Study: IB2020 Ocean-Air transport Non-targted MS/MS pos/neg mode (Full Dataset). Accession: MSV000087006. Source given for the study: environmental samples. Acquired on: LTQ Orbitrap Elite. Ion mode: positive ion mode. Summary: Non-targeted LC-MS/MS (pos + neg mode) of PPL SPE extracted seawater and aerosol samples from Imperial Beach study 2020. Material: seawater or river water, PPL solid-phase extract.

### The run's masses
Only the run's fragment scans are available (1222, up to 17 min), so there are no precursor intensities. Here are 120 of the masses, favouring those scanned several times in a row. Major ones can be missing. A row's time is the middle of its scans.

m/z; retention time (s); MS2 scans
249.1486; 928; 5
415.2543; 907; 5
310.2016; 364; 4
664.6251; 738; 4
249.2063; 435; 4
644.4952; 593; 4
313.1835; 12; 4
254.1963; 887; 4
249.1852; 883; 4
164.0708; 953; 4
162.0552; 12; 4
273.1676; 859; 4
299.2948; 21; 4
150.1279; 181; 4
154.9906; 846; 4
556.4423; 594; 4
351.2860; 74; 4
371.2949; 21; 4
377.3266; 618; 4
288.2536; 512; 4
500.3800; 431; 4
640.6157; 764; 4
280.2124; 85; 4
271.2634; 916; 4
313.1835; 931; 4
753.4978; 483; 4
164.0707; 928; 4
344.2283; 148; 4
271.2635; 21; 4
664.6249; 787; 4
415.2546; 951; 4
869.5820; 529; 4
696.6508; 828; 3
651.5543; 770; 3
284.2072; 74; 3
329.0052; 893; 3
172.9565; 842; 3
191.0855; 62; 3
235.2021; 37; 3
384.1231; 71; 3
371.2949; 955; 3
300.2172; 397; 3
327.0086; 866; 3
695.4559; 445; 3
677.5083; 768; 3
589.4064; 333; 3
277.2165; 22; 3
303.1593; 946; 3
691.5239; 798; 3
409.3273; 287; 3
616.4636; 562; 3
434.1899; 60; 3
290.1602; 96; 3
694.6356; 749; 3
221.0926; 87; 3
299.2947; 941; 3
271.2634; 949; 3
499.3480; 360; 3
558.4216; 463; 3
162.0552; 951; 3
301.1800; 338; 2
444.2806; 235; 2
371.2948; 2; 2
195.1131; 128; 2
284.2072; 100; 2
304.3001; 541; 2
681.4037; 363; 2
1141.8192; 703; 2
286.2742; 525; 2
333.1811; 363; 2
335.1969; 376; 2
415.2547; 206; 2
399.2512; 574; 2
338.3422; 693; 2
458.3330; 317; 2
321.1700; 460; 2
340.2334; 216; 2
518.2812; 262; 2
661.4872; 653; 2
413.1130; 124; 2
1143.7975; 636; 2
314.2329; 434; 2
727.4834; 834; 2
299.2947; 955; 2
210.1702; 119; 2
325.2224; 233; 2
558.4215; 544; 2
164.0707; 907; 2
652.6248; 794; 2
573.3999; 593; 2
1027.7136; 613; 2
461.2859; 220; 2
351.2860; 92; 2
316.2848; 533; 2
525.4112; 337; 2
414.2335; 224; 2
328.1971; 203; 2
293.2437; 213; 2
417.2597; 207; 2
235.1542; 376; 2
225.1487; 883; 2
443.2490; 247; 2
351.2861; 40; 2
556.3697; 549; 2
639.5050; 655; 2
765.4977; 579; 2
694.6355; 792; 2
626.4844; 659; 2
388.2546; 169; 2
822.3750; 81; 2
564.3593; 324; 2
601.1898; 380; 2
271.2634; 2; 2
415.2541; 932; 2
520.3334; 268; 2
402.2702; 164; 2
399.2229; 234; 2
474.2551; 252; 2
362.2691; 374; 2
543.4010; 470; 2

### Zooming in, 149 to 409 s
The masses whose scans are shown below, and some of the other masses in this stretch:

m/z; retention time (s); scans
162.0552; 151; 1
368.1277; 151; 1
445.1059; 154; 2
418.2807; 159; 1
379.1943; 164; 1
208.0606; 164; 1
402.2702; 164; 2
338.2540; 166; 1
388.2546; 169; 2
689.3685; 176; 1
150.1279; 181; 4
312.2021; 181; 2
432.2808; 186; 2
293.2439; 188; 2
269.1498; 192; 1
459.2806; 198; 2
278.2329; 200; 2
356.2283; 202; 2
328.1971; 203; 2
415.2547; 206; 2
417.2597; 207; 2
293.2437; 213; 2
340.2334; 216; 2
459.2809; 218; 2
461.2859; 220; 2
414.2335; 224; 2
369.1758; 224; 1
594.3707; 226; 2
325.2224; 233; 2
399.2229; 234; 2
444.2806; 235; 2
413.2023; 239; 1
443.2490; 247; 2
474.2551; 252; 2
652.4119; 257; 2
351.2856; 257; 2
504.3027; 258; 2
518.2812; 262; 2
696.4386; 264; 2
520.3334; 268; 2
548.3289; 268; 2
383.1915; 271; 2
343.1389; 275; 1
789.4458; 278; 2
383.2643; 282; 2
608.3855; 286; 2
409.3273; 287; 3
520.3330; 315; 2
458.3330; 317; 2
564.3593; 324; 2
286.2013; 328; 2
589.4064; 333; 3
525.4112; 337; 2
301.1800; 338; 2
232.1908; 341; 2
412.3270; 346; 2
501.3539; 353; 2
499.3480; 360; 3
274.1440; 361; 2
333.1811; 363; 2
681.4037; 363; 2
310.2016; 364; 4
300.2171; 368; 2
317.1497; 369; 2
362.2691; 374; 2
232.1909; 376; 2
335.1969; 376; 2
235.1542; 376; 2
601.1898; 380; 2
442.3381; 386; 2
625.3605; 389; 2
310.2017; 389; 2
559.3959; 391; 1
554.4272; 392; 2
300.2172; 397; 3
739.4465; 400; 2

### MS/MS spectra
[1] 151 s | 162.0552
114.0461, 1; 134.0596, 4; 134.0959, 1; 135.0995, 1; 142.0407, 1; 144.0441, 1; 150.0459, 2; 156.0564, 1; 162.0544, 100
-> Ion C9H8NO2+, likely [M+H]+ of C9H7NO2; structure open.

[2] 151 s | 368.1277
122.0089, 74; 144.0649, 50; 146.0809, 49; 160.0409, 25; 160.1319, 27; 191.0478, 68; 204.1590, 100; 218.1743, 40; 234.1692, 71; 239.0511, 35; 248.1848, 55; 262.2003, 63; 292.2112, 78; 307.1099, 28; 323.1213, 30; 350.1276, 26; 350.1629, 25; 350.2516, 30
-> Ion formula C16H22N3O5S+; adduct and structure open. This scan alone may not settle the call.

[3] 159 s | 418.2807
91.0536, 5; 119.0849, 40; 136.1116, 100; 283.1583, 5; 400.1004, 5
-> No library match. Formula candidates: C21H40NO7+ 0.70; C22H44NO2S2+ 0.13. If C21H40NO7+: fragments: 136.1116 C9H14N+, 119.0849 C9H11+, 91.0536 C7H7+.

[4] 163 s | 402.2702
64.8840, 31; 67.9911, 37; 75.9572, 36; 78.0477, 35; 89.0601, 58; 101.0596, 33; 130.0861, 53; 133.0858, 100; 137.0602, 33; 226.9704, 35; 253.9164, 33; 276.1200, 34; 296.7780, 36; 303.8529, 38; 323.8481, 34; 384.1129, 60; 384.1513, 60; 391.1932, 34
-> Ion formula probably C17H40NO9+.

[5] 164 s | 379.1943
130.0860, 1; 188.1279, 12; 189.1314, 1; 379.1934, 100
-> Ion formula C15H32NaO9+; adduct and structure open. This ion alone may not settle the call.

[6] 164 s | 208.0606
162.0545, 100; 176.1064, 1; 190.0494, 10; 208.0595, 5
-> Ion C10H10NO4+, likely [M+H]+ of C10H9NO4; structure open.
Fragment ions: 162.0545 C9H8NO2+ (loss of CH2O2); 190.0494 C10H8NO3+ (loss of H2O); 208.0595 precursor
Ranked candidates for C10H9NO4 [M+H]+: 6,8-dihydroxy-3,4-dihydroisoquinoline-3-carboxylic acid, O=C(O)C1Cc2cc(O)cc(O)c2C=N1 (0.16); JS-1, O=C(O)C1Cc2cc(O)c(O)cc2C=N1 (0.09); 2-(1,4-dihydroxyindol-3-yl)acetic acid, O=C(O)Cc1cn(O)c2cccc(O)c12 (0.04); none of these (0.71)

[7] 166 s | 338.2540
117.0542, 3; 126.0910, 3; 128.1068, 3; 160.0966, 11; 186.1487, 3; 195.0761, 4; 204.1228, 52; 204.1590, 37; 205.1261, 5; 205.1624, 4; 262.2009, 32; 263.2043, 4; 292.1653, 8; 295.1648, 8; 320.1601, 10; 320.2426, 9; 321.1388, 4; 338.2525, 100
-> Ion C16H36NO6+, likely [M+H]+ of C16H35NO6; structure open.
Fragment ions: 117.0542 C5H9O3+; 126.0910 C7H12NO+; 128.1068 C7H14NO+; 160.0966 C7H14NO3+; 204.1590 C10H22NO3+; 262.2009 C13H28NO4+ (loss of C3H8O2); 320.2426 C16H34NO5+ (loss of H2O); 338.2525 precursor

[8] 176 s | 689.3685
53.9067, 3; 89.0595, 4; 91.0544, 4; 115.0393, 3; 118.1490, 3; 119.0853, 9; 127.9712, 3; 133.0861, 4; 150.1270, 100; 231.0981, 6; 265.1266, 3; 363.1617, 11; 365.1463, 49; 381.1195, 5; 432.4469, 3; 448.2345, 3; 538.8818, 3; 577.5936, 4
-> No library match. No confident formula. Low-mass fragments fit 150.1270 C10H16N+, 119.0853 C9H11+.

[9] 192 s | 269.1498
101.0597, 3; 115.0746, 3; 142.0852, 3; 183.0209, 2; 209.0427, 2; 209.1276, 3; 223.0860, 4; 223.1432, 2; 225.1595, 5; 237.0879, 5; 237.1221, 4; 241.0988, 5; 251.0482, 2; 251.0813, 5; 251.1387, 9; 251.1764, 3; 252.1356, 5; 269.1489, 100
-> Ion C13H21N2O4+, likely [M+H]+ of C13H20N2O4; structure open.

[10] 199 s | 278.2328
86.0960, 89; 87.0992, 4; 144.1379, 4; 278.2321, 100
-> Ion formula probably C14H32NO4+.
Fragment ions: 86.0960 C5H12N+; 144.1379 C8H18NO+; 278.2321 precursor

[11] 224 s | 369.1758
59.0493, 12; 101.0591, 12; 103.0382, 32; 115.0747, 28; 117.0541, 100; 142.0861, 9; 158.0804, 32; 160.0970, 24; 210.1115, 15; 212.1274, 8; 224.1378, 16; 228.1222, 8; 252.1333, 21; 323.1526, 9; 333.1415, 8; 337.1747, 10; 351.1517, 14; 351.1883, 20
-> Ion C15H29O10+, likely [M+H]+ of C15H28O10; structure open.
Fragment ions: 59.0493 C3H7O+; 101.0591 C5H9O2+; 103.0382 C4H7O3+; 115.0747 C6H11O2+; 117.0541 C5H9O3+
Ranked candidates for C15H28O10 [M+H]+: COC(=O)COCCOCCOCCOCCOCCOCC(=O)O (0.20); none of these (0.80)

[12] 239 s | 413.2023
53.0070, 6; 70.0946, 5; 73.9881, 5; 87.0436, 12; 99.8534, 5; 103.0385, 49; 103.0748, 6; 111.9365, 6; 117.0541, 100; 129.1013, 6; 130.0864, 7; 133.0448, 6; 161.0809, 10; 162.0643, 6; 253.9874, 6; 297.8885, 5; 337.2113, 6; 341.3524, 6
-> Ion formula probably C17H33O11+. This scan alone may not settle the call.
Fragment ions: 87.0436 C4H7O2+; 103.0385 C4H7O3+; 103.0748 C5H11O2+; 117.0541 C5H9O3+; 161.0809 C7H13O4+
Ranked candidates for C17H32O11 [M+H]+: COC(=O)COCCOCCOCCOCCOCCOCCOCC(=O)O (0.10); none of these (0.90)

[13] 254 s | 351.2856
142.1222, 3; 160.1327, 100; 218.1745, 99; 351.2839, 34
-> Tentatively CC(O)COC(C)CN(CCN(CC(C)O)CC(C)O)CC(C)O or a related isomer (C17H38N2O5, [M+H]+).
Fragment ions: 160.1327 C8H18NO2+; 218.1745 C11H24NO3+; 351.2839 precursor
Ranked candidates for C17H38N2O5 [M+H]+: CC(O)COC(C)CN(CCN(CC(C)O)CC(C)O)CC(C)O (0.37); none of these (0.63)

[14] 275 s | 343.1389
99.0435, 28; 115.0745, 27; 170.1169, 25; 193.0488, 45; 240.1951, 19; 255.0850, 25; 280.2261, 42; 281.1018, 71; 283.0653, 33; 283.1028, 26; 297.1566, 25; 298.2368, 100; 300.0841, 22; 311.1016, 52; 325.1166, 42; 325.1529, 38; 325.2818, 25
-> Ion formula C16H23O8+; adduct and structure open. This scan alone may not settle the call.

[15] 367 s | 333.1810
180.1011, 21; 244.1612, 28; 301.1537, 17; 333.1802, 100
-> Ion formula probably C18H25N2O4+.
Fragment ions: 180.1011 C10H14NO2+; 301.1537 C17H21N2O3+ (loss of CH4O); 333.1802 precursor

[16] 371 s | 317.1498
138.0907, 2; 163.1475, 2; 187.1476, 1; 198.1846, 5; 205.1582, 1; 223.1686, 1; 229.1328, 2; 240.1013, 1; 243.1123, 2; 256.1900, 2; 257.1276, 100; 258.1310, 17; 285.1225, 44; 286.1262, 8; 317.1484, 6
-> Ion C17H21N2O4+, likely [M+H]+ of C17H20N2O4; structure open.
Fragment ions: 257.1276 C15H17N2O2+ (loss of C2H4O2); 285.1225 C16H17N2O3+ (loss of CH4O); 317.1484 precursor

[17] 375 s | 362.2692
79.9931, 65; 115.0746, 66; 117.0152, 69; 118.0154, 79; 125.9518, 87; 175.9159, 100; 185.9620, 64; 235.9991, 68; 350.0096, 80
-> Ion formula C22H36NO3+; adduct and structure open.

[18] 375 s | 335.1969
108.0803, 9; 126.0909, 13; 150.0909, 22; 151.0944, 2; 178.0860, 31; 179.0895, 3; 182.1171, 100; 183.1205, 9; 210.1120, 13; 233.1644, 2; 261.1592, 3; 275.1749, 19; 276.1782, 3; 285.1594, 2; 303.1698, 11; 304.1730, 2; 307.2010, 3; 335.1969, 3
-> Ion formula C18H27N2O4+; adduct and structure open.
Fragment ions: 108.0803 C7H10N+; 126.0909 C7H12NO+; 150.0909 C9H12NO+; 178.0860 C10H12NO2+; 182.1171 C10H16NO2+; 210.1120 C11H16NO3+; 275.1749 C16H23N2O2+ (loss of C2H4O2); 303.1698 C17H23N2O3+ (loss of CH4O); 335.1969 precursor

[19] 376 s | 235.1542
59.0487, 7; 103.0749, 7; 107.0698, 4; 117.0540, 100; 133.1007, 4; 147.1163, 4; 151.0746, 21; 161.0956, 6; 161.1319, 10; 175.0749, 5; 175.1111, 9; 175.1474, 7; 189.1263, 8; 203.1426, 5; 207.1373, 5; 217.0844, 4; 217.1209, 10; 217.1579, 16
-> Tentatively methyl 2-[2-(2-butoxyethoxy)ethoxy]acetate, CCCCOCCOCCOCC(=O)OC or a related isomer (C11H22O5, [M+H]+).
Fragment ions: 59.0487 C3H7O+; 103.0749 C5H11O2+; 107.0698 C4H11O3+; 117.0540 C5H9O3+; 151.0746 C9H11O2+
Ranked candidates for C11H22O5 [M+H]+: methyl 2-[2-(2-butoxyethoxy)ethoxy]acetate, CCCCOCCOCCOCC(=O)OC (0.38); none of these (0.62)

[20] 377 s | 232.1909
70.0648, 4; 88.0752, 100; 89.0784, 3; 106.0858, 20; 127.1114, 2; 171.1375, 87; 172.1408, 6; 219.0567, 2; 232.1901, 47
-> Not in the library, but it fragments like Lauryl diethanolamide (CCCCCCCCCCCC(=O)N(CCO)CCO) offset by -56.0626 = -C4H8. Ion C12H26NO3+, neutral C12H25NO3. Suggests C4H8 fewer (shorter chain). The scaffold is a hypothesis.
Fragment ions: 70.0648 C4H8N+; 88.0752 C4H10NO+; 106.0858 C4H12NO2+; 127.1114 C8H15O+; 171.1375 C10H19O2+ (loss of C2H7NO); 232.1901 precursor

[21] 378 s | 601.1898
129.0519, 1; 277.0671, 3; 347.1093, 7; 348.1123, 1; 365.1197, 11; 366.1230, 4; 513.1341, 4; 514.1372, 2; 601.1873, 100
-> [M+Na]+ of C28H34O13, probably O=C(OCCOCCO)c1ccccc1C(=O)OCCOCCOC(=O)c1ccccc1C(=O)OCCOCCO.
Fragment ions: 129.0519 C4H10NaO3+; 277.0671 C12H14NaO6+; 347.1093 C16H20NaO7+; 365.1197 C16H22NaO8+; 513.1341 C24H26NaO11+ (loss of C4H8O2); 601.1873 precursor
Ranked candidates for C28H34O13 [M+Na]+: O=C(OCCOCCO)c1ccccc1C(=O)OCCOCCOC(=O)c1ccccc1C(=O)OCCOCCO (0.71); none of these (0.29)

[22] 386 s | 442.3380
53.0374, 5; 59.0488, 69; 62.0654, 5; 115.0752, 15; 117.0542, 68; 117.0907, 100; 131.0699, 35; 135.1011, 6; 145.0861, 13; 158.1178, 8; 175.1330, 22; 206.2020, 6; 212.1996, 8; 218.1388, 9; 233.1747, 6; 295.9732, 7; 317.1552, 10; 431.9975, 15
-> Tentatively PPG (7), CC(O)COC(C)COC(C)COC(C)COC(C)COC(C)COC(C)CO (C21H44O8, [M+NH4]+).
Fragment ions: 59.0488 C3H7O+; 115.0752 C6H11O2+; 117.0542 C5H9O3+; 117.0907 C6H13O2+; 131.0699 C6H11O3+; 135.1011 C6H15O3+; 145.0861 C7H13O3+; 158.1178 C8H16NO2+; 175.1330 C9H19O3+; 212.1996 C13H26NO+; 218.1388 C10H20NO4+; 233.1747 C12H25O4+
Ranked candidates for C21H44O8 [M+NH4]+: PPG (7), CC(O)COC(C)COC(C)COC(C)COC(C)COC(C)COC(C)CO (0.63); none of these (0.37)

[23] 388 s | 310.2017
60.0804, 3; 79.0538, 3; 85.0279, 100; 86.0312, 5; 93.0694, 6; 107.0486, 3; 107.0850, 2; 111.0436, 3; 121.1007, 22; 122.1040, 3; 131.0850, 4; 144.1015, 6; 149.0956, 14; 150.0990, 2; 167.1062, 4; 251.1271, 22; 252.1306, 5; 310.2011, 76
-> [M+H]+ of CAR 10:3, C17H27NO4 (rule-based lipid annotation).
Fragment ions: 85.0279 C4H5O2+; 93.0694 C7H9+; 121.1007 C9H13+; 144.1015 C7H14NO2+; 149.0956 C10H13O+; 251.1271 C14H19O4+ (loss of C3H9N); 310.2011 precursor

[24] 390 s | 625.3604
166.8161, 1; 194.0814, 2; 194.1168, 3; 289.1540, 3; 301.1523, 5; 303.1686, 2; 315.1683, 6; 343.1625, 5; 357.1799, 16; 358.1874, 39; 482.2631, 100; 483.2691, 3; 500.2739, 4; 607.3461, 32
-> Ion C34H49N4O7+, likely [M+H]+ of C34H48N4O7; structure open. Likely class: Tetrapyrroles and derivatives.
Fragment ions: 315.1683 C18H23N2O3+; 357.1799 C20H25N2O4+; 358.1874 C20H26N2O4+•; 482.2631 C27H36N3O5+; 607.3461 C34H47N4O6+ (loss of H2O)

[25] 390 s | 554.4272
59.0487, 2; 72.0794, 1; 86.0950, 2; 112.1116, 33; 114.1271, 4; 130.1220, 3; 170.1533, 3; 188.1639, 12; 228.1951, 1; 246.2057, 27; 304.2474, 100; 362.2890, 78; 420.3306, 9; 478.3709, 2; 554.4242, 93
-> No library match. Formula candidates: C28H60NO9+ 0.89. If C28H60NO9+: assigned ions: 420.3306 C22H46NO6+, 362.2890 C19H40NO5+, 304.2474 C16H34NO4+, 246.2057 C13H28NO3+, 188.1639 C10H22NO2+.

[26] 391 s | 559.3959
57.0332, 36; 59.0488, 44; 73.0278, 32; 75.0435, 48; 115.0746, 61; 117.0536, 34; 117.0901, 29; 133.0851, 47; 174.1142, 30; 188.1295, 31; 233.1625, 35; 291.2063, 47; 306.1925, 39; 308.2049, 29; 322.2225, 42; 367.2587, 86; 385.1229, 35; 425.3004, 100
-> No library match. Formula candidates: C29H55N2O8+ 0.23. Low-mass fragments fit 133.0851 C6H13O3+, 115.0746 C6H11O2+, 75.0435 C3H7O2+, 73.0278 C3H5O2+, 59.0488 C3H7O+, 57.0332 C3H5O+.

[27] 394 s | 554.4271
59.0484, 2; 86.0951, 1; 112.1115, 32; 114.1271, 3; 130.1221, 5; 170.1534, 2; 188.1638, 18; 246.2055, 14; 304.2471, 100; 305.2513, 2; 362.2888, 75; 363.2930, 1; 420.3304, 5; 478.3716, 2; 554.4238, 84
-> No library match. Formula candidates: C28H60NO9+ 0.88. If C28H60NO9+: fragment formulas: 420.3304 C22H46NO6+, 362.2888 C19H40NO5+, 304.2471 C16H34NO4+, 246.2055 C13H28NO3+, 188.1638 C10H22NO2+.

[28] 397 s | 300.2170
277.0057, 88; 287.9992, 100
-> Ion formula probably C16H30NO4+.

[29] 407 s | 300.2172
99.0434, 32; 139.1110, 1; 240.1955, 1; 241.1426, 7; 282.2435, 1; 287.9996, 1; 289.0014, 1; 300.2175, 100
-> Ion formula C16H30NO4+; adduct and structure open.
Fragment ions: 99.0434 C5H7O2+; 241.1426 C13H21O4+ (loss of C3H9N); 300.2175 precursor
Ranked candidates for C16H30NO4 [M]+: [4-carboxy-3-[(E)-oct-2-enoyl]oxybutyl]-trimethylazanium, CCCCCC=CC(=O)OC(CC[N+](C)(C)C)CC(=O)O (0.24); none of these (0.76)

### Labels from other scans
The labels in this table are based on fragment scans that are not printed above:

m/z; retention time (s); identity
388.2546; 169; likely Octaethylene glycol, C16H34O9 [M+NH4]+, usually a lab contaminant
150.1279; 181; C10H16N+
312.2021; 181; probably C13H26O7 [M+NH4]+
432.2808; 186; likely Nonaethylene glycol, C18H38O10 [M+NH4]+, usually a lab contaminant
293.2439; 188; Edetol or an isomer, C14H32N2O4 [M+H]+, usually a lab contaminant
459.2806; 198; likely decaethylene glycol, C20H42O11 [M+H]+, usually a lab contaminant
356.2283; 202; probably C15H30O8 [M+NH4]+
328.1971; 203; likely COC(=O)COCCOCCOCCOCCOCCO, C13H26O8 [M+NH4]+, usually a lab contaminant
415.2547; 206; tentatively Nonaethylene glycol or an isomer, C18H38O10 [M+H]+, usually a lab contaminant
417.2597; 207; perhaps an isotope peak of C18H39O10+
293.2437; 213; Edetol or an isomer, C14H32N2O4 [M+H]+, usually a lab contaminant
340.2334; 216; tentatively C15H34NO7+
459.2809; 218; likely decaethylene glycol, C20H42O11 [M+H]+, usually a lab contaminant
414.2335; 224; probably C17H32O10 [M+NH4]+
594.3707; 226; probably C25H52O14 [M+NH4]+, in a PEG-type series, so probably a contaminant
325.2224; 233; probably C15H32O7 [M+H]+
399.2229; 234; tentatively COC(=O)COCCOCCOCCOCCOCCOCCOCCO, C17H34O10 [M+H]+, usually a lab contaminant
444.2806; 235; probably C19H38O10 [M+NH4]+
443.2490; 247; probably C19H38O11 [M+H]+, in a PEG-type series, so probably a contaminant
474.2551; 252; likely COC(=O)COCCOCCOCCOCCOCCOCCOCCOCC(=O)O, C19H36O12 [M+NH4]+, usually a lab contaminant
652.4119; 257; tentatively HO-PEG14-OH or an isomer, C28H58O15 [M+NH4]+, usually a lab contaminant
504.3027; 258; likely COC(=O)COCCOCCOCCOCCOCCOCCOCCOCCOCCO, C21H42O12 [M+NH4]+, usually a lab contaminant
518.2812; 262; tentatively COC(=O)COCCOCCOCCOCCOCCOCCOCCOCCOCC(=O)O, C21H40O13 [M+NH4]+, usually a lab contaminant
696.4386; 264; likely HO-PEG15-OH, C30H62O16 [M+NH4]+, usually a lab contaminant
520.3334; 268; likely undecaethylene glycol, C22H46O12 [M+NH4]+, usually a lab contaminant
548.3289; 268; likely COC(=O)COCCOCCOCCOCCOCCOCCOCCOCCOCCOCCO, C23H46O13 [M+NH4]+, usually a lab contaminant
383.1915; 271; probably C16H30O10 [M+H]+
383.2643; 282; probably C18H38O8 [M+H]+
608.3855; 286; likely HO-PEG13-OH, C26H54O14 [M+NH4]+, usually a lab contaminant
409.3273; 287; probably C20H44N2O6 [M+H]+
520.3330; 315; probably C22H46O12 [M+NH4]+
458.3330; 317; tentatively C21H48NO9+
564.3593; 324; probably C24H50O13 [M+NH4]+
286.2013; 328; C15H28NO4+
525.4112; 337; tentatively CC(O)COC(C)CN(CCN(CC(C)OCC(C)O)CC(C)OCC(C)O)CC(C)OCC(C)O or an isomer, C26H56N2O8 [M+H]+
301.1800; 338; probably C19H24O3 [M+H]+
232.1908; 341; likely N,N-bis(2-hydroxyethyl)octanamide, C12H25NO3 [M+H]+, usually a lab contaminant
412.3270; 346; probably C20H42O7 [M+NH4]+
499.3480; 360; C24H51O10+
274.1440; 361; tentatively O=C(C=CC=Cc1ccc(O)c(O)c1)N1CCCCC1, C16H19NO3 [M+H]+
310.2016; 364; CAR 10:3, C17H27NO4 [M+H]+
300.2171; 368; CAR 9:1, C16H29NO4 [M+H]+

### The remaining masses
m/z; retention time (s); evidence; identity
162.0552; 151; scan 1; probably C9H7NO2 [M+H]+
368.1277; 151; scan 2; probably C16H22N3O5S+
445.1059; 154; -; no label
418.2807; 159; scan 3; no label
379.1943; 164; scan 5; probably C15H32NaO9+
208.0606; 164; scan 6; probably C10H9NO4 [M+H]+
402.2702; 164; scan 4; tentatively C17H40NO9+
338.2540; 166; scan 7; probably C16H35NO6 [M+H]+
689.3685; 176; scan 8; no label
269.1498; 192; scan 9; probably C13H20N2O4 [M+H]+
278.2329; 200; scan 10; tentatively C14H32NO4+
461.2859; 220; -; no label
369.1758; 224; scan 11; probably C15H28O10 [M+H]+
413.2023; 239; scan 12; tentatively C17H33O11+
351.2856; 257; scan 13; tentatively CC(O)COC(C)CN(CCN(CC(C)O)CC(C)O)CC(C)O or an isomer, C17H38N2O5 [M+H]+, usually a lab contaminant
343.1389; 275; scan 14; probably C16H23O8+
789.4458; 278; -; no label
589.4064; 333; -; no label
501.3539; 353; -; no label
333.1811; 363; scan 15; tentatively C18H25N2O4+
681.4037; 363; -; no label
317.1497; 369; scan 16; probably C17H20N2O4 [M+H]+
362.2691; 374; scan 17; probably C22H36NO3+
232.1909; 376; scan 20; C12H26NO3+
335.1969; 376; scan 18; C18H27N2O4+
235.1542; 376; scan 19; tentatively methyl 2-[2-(2-butoxyethoxy)ethoxy]acetate or an isomer, C11H22O5 [M+H]+, usually a lab contaminant
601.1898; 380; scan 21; likely O=C(OCCOCCO)c1ccccc1C(=O)OCCOCCOC(=O)c1ccccc1C(=O)OCCOCCO, C28H34O13 [M+Na]+, usually a lab contaminant
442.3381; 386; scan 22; tentatively PPG (7), C21H44O8 [M+NH4]+, usually a lab contaminant
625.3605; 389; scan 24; probably C34H48N4O7 [M+H]+
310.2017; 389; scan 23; CAR 10:3, C17H27NO4 [M+H]+
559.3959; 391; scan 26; no label
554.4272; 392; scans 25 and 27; no label
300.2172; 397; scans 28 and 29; tentatively C16H30NO4+
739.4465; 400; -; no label